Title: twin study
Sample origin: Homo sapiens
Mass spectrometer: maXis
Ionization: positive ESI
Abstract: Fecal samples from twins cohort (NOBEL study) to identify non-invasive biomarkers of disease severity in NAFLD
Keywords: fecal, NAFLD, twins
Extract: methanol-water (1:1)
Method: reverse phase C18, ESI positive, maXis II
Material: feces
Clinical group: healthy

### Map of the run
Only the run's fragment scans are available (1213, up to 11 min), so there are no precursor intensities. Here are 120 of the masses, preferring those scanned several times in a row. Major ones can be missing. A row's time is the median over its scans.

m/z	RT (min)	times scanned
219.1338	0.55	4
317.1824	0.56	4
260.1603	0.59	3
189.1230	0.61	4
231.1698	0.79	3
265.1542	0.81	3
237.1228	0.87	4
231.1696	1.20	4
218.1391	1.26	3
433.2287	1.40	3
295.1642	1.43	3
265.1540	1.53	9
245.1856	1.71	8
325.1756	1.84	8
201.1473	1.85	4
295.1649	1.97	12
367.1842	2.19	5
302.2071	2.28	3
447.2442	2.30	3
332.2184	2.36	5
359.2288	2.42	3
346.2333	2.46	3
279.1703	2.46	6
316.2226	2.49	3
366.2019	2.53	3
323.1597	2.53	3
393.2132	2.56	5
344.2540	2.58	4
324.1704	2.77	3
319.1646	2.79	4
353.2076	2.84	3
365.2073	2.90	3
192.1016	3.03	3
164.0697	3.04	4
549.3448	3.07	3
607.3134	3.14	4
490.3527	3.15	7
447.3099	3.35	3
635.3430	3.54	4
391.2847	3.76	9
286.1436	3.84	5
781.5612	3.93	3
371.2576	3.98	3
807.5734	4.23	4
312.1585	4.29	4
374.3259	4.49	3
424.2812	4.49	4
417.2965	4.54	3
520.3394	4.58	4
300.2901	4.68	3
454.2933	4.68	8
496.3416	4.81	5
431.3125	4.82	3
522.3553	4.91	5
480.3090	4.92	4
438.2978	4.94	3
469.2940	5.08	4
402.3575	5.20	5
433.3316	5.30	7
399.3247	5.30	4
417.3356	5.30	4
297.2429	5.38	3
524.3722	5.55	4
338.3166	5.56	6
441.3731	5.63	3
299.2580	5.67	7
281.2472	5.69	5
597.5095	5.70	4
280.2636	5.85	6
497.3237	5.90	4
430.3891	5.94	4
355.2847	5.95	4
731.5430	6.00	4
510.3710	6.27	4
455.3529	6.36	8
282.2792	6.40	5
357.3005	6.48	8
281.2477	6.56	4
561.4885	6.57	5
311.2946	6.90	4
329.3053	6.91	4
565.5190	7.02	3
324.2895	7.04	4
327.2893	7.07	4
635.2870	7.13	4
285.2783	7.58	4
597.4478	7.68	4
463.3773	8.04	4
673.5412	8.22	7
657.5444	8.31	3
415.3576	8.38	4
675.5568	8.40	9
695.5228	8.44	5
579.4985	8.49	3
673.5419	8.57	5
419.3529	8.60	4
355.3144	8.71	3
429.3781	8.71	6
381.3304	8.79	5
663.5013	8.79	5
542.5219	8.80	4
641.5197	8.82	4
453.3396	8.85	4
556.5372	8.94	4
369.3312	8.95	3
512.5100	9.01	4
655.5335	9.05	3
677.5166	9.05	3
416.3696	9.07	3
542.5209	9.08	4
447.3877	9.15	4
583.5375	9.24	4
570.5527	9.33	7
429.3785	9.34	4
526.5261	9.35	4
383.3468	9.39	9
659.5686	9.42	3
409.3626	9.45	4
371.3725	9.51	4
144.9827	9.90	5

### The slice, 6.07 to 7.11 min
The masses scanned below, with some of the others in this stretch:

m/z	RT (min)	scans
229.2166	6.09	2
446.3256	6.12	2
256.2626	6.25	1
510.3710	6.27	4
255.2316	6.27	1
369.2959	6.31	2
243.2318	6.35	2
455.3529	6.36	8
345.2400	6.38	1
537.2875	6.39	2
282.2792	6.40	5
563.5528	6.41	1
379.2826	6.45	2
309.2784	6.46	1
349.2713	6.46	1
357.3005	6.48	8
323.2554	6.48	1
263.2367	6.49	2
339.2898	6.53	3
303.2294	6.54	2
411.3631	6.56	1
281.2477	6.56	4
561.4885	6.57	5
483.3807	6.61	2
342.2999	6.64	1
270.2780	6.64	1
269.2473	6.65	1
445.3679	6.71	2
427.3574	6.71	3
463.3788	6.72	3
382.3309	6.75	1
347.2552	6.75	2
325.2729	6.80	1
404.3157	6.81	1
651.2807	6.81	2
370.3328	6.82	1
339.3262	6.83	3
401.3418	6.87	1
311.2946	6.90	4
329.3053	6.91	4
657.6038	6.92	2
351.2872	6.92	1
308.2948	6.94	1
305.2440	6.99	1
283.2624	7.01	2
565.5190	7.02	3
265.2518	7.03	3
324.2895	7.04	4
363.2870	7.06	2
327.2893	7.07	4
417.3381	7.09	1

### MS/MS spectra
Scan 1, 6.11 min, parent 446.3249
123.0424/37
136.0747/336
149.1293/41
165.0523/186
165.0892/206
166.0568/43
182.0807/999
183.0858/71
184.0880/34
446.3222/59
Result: Composition C27H44NO4+; not identified further. Confidence 0.99.
Annotated peaks: 136.0747 C8H10NO+; 165.0892 C10H13O2+; 182.0807 C9H12NO3+; 446.3222 precursor

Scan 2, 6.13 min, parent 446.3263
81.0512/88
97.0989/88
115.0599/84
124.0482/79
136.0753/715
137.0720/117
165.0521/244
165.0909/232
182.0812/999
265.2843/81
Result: Composition C27H44NO4+; not identified further. Confidence 1.00.
Annotated peaks: 136.0753 C8H10NO+; 165.0909 C10H13O2+; 182.0812 C9H12NO3+

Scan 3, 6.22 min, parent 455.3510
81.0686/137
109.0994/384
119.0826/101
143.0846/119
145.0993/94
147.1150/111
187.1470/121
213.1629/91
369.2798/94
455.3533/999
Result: Small ions: 143.0846 C11H11+, 81.0686 C6H9+. No confident formula. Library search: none.

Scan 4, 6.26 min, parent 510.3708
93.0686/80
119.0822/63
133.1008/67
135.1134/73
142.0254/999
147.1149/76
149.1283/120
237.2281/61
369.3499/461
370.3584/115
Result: Level 3: C29H52NO4P | [M+H]+ | CC(C)CCCC(C)C1CCC2C3CC=C4CC(OP(=O)(O)OCCN)CCC4(C)C3CCC12C or isomer.
Annotated peaks: 93.0686 C7H9+; 133.1008 C10H13+; 142.0254 C2H9NO4P+; 369.3499 C27H45+ (loss of C2H8NO4P)

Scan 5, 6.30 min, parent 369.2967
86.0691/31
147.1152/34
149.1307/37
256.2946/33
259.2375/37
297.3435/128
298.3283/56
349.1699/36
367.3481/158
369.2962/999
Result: Composition C20H42NaO4+; not identified further. Another ion of the same compound would help confirm this.

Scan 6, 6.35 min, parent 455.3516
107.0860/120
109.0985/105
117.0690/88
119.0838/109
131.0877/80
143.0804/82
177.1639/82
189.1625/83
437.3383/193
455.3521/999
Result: Composition C30H47O3+; not identified further.

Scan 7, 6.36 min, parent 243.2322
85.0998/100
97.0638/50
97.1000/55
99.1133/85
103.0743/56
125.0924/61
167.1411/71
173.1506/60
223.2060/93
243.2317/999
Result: Tentative composition C15H31O2+.

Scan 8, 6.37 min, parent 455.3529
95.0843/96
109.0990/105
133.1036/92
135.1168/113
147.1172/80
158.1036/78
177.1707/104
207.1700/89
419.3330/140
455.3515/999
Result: Tentative composition C30H47O3+.

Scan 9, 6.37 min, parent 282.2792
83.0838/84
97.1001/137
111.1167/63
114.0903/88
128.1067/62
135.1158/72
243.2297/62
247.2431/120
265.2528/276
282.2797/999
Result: Ion C18H36NO+, likely [M+H]+ of C18H35NO; structure open. Confidence 0.87.
Annotated peaks: 97.1001 C7H13+ (loss of C11H23NO); 111.1167 C8H15+ (loss of C10H21NO); 114.0903 C6H12NO+ (loss of C12H24); 128.1067 C7H14NO+ (loss of C11H22); 135.1158 C10H15+; 265.2528 C18H33O+ (loss of NH3); 282.2797 precursor

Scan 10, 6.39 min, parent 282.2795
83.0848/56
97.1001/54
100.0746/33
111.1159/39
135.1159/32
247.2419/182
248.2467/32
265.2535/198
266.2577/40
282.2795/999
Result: Composition C18H36NO+; not identified further. Confidence 1.00.
Annotated peaks: 83.0848 C6H11+ (loss of C12H25NO); 97.1001 C7H13+ (loss of C11H23NO); 100.0746 C5H10NO+ (loss of C13H26); 111.1159 C8H15+ (loss of C10H21NO); 135.1159 C10H15+; 247.2419 C18H31+ (loss of H2O + NH3); 282.2795 precursor

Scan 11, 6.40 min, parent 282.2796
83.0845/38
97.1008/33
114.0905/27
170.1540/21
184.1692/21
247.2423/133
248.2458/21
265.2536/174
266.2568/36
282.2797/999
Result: Composition C18H36NO+; not identified further.

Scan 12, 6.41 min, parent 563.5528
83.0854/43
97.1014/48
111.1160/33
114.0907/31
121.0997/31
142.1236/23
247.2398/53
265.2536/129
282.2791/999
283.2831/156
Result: Appears at about the same time as scan 9, and the two masses fit one molecule, C18H35NO, as [M+H]+ there and [2M+H]+ here. The ion is then C36H71N2O2+.
Annotated peaks: 83.0854 C6H11+; 97.1014 C7H13+; 247.2398 C18H31+; 282.2791 C18H36NO+

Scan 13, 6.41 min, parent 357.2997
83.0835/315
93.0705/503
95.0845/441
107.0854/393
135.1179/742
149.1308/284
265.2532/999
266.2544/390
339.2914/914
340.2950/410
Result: Composition C21H41O4+; not identified further. This scan alone may not settle the call.

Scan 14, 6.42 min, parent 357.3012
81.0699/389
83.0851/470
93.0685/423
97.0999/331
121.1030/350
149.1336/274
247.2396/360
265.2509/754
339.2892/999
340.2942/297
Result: Composition C21H41O4+; not identified further. Confidence 0.97.
Annotated peaks: 81.0699 C6H9+; 83.0851 C6H11+; 93.0685 C7H9+; 97.0999 C7H13+; 247.2396 C18H31+; 265.2509 C18H33O+ (loss of C3H8O3); 339.2892 C21H39O3+ (loss of H2O)

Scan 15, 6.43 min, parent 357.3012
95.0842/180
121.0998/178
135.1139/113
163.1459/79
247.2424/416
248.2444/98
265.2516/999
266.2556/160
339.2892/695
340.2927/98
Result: Lipid MG 18:1 (C21H40O4, [M+H]+), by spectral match. The chain is known only by its carbons and double bonds.
Annotated peaks: 95.0842 C7H11+; 121.0998 C9H13+; 265.2516 C18H33O+ (loss of C3H8O3); 339.2892 C21H39O3+ (loss of H2O)

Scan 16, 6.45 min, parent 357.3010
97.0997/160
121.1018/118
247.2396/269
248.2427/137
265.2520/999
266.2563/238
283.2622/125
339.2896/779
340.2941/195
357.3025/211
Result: C21H40O4, [M+H]+: MG 18:1 or an isomer (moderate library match).
Annotated peaks: 97.0997 C7H13+; 247.2396 C18H31+; 265.2520 C18H33O+ (loss of C3H8O3); 283.2622 C18H35O2+ (loss of C3H6O2); 339.2896 C21H39O3+ (loss of H2O); 357.3025 precursor

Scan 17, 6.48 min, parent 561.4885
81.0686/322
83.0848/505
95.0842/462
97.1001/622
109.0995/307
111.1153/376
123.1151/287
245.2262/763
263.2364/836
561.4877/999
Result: Composition C36H65O4+; not identified further. Confidence 1.00.
Annotated peaks: 81.0686 C6H9+; 83.0848 C6H11+; 95.0842 C7H11+; 97.1001 C7H13+; 111.1153 C8H15+; 245.2262 C18H29+; 263.2364 C18H31O+; 561.4877 precursor

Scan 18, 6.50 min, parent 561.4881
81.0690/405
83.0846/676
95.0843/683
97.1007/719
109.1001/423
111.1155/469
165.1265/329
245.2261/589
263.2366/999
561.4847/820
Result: Composition C36H65O4+; not identified further. Confidence 1.00. Likely class: Fatty Acyls.
Annotated peaks: 81.0690 C6H9+; 83.0846 C6H11+; 95.0843 C7H11+; 97.1007 C7H13+; 109.1001 C8H13+; 111.1155 C8H15+; 165.1265 C11H17O+; 245.2261 C18H29+; 263.2366 C18H31O+; 561.4847 precursor

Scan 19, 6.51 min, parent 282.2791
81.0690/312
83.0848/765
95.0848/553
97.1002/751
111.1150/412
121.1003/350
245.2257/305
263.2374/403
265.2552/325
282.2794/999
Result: Composition C18H36NO+; not identified further. Confidence 0.99.
Annotated peaks: 81.0690 C6H9+; 83.0848 C6H11+ (loss of C12H25NO); 95.0848 C7H11+ (loss of C11H25NO); 97.1002 C7H13+ (loss of C11H23NO); 121.1003 C9H13+; 282.2794 precursor

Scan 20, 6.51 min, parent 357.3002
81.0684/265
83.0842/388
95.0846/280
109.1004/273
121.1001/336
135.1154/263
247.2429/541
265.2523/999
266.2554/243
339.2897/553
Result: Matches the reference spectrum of MG 18:1: C21H40O4, ion [M+H]+.
Annotated peaks: 83.0842 C6H11+; 95.0846 C7H11+; 109.1004 C8H13+; 121.1001 C9H13+; 135.1154 C10H15+; 265.2523 C18H33O+ (loss of C3H8O3); 339.2897 C21H39O3+ (loss of H2O)

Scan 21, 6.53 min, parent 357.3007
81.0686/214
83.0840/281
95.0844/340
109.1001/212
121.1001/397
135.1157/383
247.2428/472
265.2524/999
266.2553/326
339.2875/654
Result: MG 18:1, C21H40O4, [M+H]+ (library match).
Annotated peaks: 81.0686 C6H9+; 95.0844 C7H11+; 109.1001 C8H13+; 121.1001 C9H13+; 135.1157 C10H15+; 265.2524 C18H33O+ (loss of C3H8O3); 339.2875 C21H39O3+ (loss of H2O)

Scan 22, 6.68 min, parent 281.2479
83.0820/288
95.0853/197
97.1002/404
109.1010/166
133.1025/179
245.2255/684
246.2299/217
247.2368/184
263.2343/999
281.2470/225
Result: Composition C18H33O2+; not identified further. Confidence 1.00.
Annotated peaks: 95.0853 C7H11+ (loss of C11H22O2); 97.1002 C7H13+ (loss of C11H20O2); 109.1010 C8H13+ (loss of C10H20O2); 245.2255 C18H29+ (loss of 2 H2O); 263.2343 C18H31O+ (loss of H2O); 281.2470 precursor

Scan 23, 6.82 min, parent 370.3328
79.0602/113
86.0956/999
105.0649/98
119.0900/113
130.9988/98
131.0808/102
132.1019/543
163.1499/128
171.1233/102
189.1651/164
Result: Composition C22H44NO3+; not identified further. Confidence 0.90.
Annotated peaks: 86.0956 C5H12N+; 132.1019 C6H14NO2+

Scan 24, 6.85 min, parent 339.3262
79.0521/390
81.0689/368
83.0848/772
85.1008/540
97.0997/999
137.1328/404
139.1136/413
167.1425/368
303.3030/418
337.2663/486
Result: Composition C22H43O2+; not identified further. Confidence 0.99.
Annotated peaks: 81.0689 C6H9+; 83.0848 C6H11+; 85.1008 C6H13+; 97.0997 C7H13+; 167.1425 C11H19O+ (loss of C11H24O); 303.3030 C22H39+ (loss of 2 H2O)

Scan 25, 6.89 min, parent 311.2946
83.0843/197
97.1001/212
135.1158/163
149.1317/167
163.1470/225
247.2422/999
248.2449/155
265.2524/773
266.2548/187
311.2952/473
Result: Ion C20H39O2+, likely [M+H]+ of C20H38O2; structure open. Confidence 0.98.
Annotated peaks: 83.0843 C6H11+; 97.1001 C7H13+; 135.1158 C10H15+; 149.1317 C11H17+; 163.1470 C12H19+; 247.2422 C18H31+; 265.2524 C18H33O+ (loss of C2H6O); 311.2952 precursor

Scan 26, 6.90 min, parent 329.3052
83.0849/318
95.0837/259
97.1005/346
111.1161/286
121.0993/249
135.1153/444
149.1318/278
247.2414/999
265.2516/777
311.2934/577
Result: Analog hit: FA 18:1 ethyl ester | [M+H]+ | delta +18.0106 | +H2O. That gives C20H41O3+. Suggests water added: a hydrated form, or a less dehydrated ion of the same compound. The link is tentative.
Annotated peaks: 83.0849 C6H11+; 97.1005 C7H13+; 111.1161 C8H15+; 135.1153 C10H15+; 149.1318 C11H17+; 247.2414 C18H31+; 265.2516 C18H33O+; 311.2934 C20H39O2+ (loss of H2O)

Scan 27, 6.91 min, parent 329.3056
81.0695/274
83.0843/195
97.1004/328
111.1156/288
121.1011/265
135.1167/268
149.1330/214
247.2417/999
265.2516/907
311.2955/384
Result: Ion C20H41O3+, likely [M+H]+ of C20H40O3; structure open. Confidence 0.97.
Annotated peaks: 81.0695 C6H9+; 83.0843 C6H11+; 97.1004 C7H13+; 111.1156 C8H15+; 121.1011 C9H13+; 135.1167 C10H15+; 247.2417 C18H31+; 265.2516 C18H33O+
Chance of each structure for C20H40O3 [M+H]+: ethyl 12-hydroxyoctadecanoate, CCCCCCC(O)CCCCCCCCCCC(=O)OCC (0.09); ethyl 10-hydroxyoctadecanoate, CCCCCCCCC(O)CCCCCCCCC(=O)OCC (0.07); ethyl 9-hydroxyoctadecanoate, CCCCCCCCCC(O)CCCCCCCC(=O)OCC (0.06); other (0.78)

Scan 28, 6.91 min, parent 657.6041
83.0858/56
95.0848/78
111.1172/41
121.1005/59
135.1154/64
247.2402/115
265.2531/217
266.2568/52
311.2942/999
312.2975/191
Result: Composition C40H81O6+; not identified further. Confidence 0.99.
Annotated peaks: 83.0858 C6H11+; 95.0848 C7H11+; 111.1172 C8H15+; 121.1005 C9H13+; 135.1154 C10H15+; 247.2402 C18H31+; 311.2942 C20H39O2+

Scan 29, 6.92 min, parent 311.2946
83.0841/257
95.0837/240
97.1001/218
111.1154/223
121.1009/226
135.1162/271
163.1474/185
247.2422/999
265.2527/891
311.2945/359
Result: Appears at about the same time as scan 27, and together they fit one molecule, C20H40O3, as [M+H]+ there and [M+H-H2O]+ here. That would make the ion C20H39O2+.
Annotated peaks: 97.1001 C7H13+; 111.1154 C8H15+; 121.1009 C9H13+; 135.1162 C10H15+; 163.1474 C12H19+; 247.2422 C18H31+; 265.2527 C18H33O+ (loss of C2H6O); 311.2945 precursor

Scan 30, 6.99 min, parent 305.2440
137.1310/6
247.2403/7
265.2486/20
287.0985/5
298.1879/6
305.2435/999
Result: Composition C18H34NaO2+; not identified further. Another ion of the same compound would help confirm this. Confidence 0.95.
Annotated peaks: 137.1310 C10H17+ (loss of C8H17NaO2); 247.2403 C18H31+; 305.2435 precursor

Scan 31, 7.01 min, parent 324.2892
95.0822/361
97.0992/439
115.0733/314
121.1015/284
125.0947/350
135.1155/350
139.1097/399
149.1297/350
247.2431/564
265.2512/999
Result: Composition C20H38NO2+; not identified further. Confidence 0.98.
Annotated peaks: 121.1015 C9H13+; 125.0947 C8H13O+ (loss of C12H25NO); 135.1155 C10H15+ (loss of C10H23NO2); 265.2512 C18H33O+ (loss of C2H5NO)

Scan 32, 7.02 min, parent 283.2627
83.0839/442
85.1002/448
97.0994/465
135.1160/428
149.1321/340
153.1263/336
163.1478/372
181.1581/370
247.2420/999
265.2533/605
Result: Composition C18H35O2+; not identified further. Confidence 1.00.
Annotated peaks: 85.1002 C6H13+ (loss of C12H22O2); 135.1160 C10H15+; 149.1321 C11H17+; 153.1263 C10H17O+ (loss of C8H18O); 181.1581 C12H21O+ (loss of C6H14O); 247.2420 C18H31+ (loss of 2 H2O)

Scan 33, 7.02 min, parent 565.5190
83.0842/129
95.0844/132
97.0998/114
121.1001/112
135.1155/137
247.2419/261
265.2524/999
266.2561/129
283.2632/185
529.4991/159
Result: Composition C36H69O4+; not identified further. Confidence 1.00.
Annotated peaks: 83.0842 C6H11+; 95.0844 C7H11+; 97.0998 C7H13+; 121.1001 C9H13+; 135.1155 C10H15+; 247.2419 C18H31+; 265.2524 C18H33O+; 283.2632 C18H35O2+

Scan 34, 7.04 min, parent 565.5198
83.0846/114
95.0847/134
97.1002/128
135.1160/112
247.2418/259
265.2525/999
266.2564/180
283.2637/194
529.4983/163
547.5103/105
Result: Composition C36H69O4+; not identified further. Confidence 1.00.
Annotated peaks: 83.0846 C6H11+; 95.0847 C7H11+; 97.1002 C7H13+; 135.1160 C10H15+; 247.2418 C18H31+; 265.2525 C18H33O+; 529.4983 C36H65O2+ (loss of 2 H2O)

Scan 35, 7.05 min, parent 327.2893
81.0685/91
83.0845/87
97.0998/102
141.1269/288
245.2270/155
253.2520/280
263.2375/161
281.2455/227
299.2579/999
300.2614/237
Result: Ion C20H39O3+, likely [M+H]+ of C20H38O3; structure open. Confidence 0.98.
Annotated peaks: 81.0685 C6H9+; 83.0845 C6H11+; 97.0998 C7H13+; 141.1269 C9H17O+ (loss of C11H22O2); 253.2520 C17H33O+ (loss of C3H6O2); 281.2455 C18H33O2+ (loss of C2H6O); 299.2579 C18H35O3+ (loss of C2H4)
Chance of each structure for C20H38O3 [M+H]+: ethyl 10-oxooctadecanoate, CCCCCCCCC(=O)CCCCCCCCC(=O)OCC (0.25); other (0.75)

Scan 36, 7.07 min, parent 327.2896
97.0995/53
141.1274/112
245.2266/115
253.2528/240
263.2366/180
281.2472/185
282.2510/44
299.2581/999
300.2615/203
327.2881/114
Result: Ion C20H39O3+, likely [M+H]+ of C20H38O3; structure open. Confidence 0.98.
Annotated peaks: 141.1274 C9H17O+ (loss of C11H22O2); 245.2266 C18H29+; 253.2528 C17H33O+ (loss of C3H6O2); 263.2366 C18H31O+; 281.2472 C18H33O2+ (loss of C2H6O); 299.2581 C18H35O3+ (loss of C2H4); 327.2881 precursor
Chance of each structure for C20H38O3 [M+H]+: ethyl 10-oxooctadecanoate, CCCCCCCCC(=O)CCCCCCCCC(=O)OCC (0.25); other (0.75)

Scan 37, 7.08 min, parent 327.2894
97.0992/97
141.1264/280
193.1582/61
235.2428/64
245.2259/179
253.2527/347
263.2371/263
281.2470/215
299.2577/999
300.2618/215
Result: Ion C20H39O3+, likely [M+H]+ of C20H38O3; structure open. Confidence 0.98. Likely class: Fatty Acyls.
Annotated peaks: 141.1264 C9H17O+ (loss of C11H22O2); 245.2259 C18H29+; 253.2527 C17H33O+ (loss of C3H6O2); 263.2371 C18H31O+; 281.2470 C18H33O2+ (loss of C2H6O); 299.2577 C18H35O3+ (loss of C2H4)
Chance of each structure for C20H38O3 [M+H]+: ethyl 10-oxooctadecanoate, CCCCCCCCC(=O)CCCCCCCCC(=O)OCC (0.25); other (0.75)

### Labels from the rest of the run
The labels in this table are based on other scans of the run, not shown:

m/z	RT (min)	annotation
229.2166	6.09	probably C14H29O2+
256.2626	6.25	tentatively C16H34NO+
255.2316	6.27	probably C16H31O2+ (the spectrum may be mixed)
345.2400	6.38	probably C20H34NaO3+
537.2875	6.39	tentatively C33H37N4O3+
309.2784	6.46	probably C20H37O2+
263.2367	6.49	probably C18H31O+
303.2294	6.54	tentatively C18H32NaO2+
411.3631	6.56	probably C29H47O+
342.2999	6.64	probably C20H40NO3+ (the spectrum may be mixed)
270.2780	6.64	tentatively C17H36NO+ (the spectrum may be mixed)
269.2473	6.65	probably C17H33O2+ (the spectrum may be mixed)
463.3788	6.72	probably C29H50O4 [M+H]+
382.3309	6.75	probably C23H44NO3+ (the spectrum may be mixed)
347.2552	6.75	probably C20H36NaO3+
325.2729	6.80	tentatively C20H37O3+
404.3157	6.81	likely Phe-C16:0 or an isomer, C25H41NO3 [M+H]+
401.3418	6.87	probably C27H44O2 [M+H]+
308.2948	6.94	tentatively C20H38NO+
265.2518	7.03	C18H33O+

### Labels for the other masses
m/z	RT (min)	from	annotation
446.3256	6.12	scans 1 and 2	C27H44NO4+
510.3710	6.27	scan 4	tentatively CC(C)CCCC(C)C1CCC2C3CC=C4CC(OP(=O)(O)OCCN)CCC4(C)C3CCC12C or an isomer, C29H52NO4P [M+H]+
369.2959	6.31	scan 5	probably C20H42NaO4+
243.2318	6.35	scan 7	tentatively C15H31O2+
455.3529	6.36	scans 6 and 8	probably C30H47O3+
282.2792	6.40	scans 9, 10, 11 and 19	probably C18H35NO [M+H]+
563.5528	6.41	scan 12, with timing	probably [2M+H]+ of the molecule that gives 282.2792 (C18H35NO)
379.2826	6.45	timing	probably [M+Na]+ of the molecule that gives 357.3005 (putatively MG 18:1)
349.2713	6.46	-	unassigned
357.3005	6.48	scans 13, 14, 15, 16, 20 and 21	putatively MG 18:1, C21H40O4 [M+H]+
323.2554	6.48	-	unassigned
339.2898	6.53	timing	probably [M+H-H2O]+ of the molecule that gives 357.3005 (putatively MG 18:1)
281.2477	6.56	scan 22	C18H33O2+
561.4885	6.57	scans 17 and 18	C36H65O4+
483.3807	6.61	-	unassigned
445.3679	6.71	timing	probably [M+H-H2O]+ of the molecule that gives 463.3788 (C29H50O4)
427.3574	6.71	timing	probably [M+H-2H2O]+ of the molecule that gives 463.3788 (C29H50O4)
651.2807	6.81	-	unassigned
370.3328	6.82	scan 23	C22H44NO3+
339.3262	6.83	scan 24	C22H43O2+
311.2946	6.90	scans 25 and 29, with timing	probably [M+H-H2O]+ of the molecule that gives 329.3053 (C20H40O3)
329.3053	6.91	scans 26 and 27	probably C20H40O3 [M+H]+
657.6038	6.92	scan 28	C40H81O6+
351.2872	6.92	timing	probably [M+Na]+ of the molecule that gives 329.3053 (C20H40O3)
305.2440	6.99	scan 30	probably C18H34NaO2+
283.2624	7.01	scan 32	C18H35O2+
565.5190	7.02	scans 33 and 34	C36H69O4+
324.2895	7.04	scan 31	C20H38NO2+
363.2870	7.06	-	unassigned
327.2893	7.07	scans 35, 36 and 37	probably C20H38O3 [M+H]+
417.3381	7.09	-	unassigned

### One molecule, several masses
- At 6.40 min, 2 masses probably come from one molecule, C18H35NO: 282.2792 [M+H]+ and 563.5528 [2M+H]+.
- At 6.48 min, 3 masses probably come from one molecule, putatively MG 18:1 (C21H40O4): 357.3005 [M+H]+, 379.2826 [M+Na]+ and 339.2898 [M+H-H2O]+.
- At 6.72 min, 3 masses probably come from one molecule, C29H50O4: 463.3788 [M+H]+, 445.3679 [M+H-H2O]+ and 427.3574 [M+H-2H2O]+.
- At 6.91 min, 3 masses probably come from one molecule, C20H40O3: 329.3053 [M+H]+, 351.2872 [M+Na]+ and 311.2946 [M+H-H2O]+.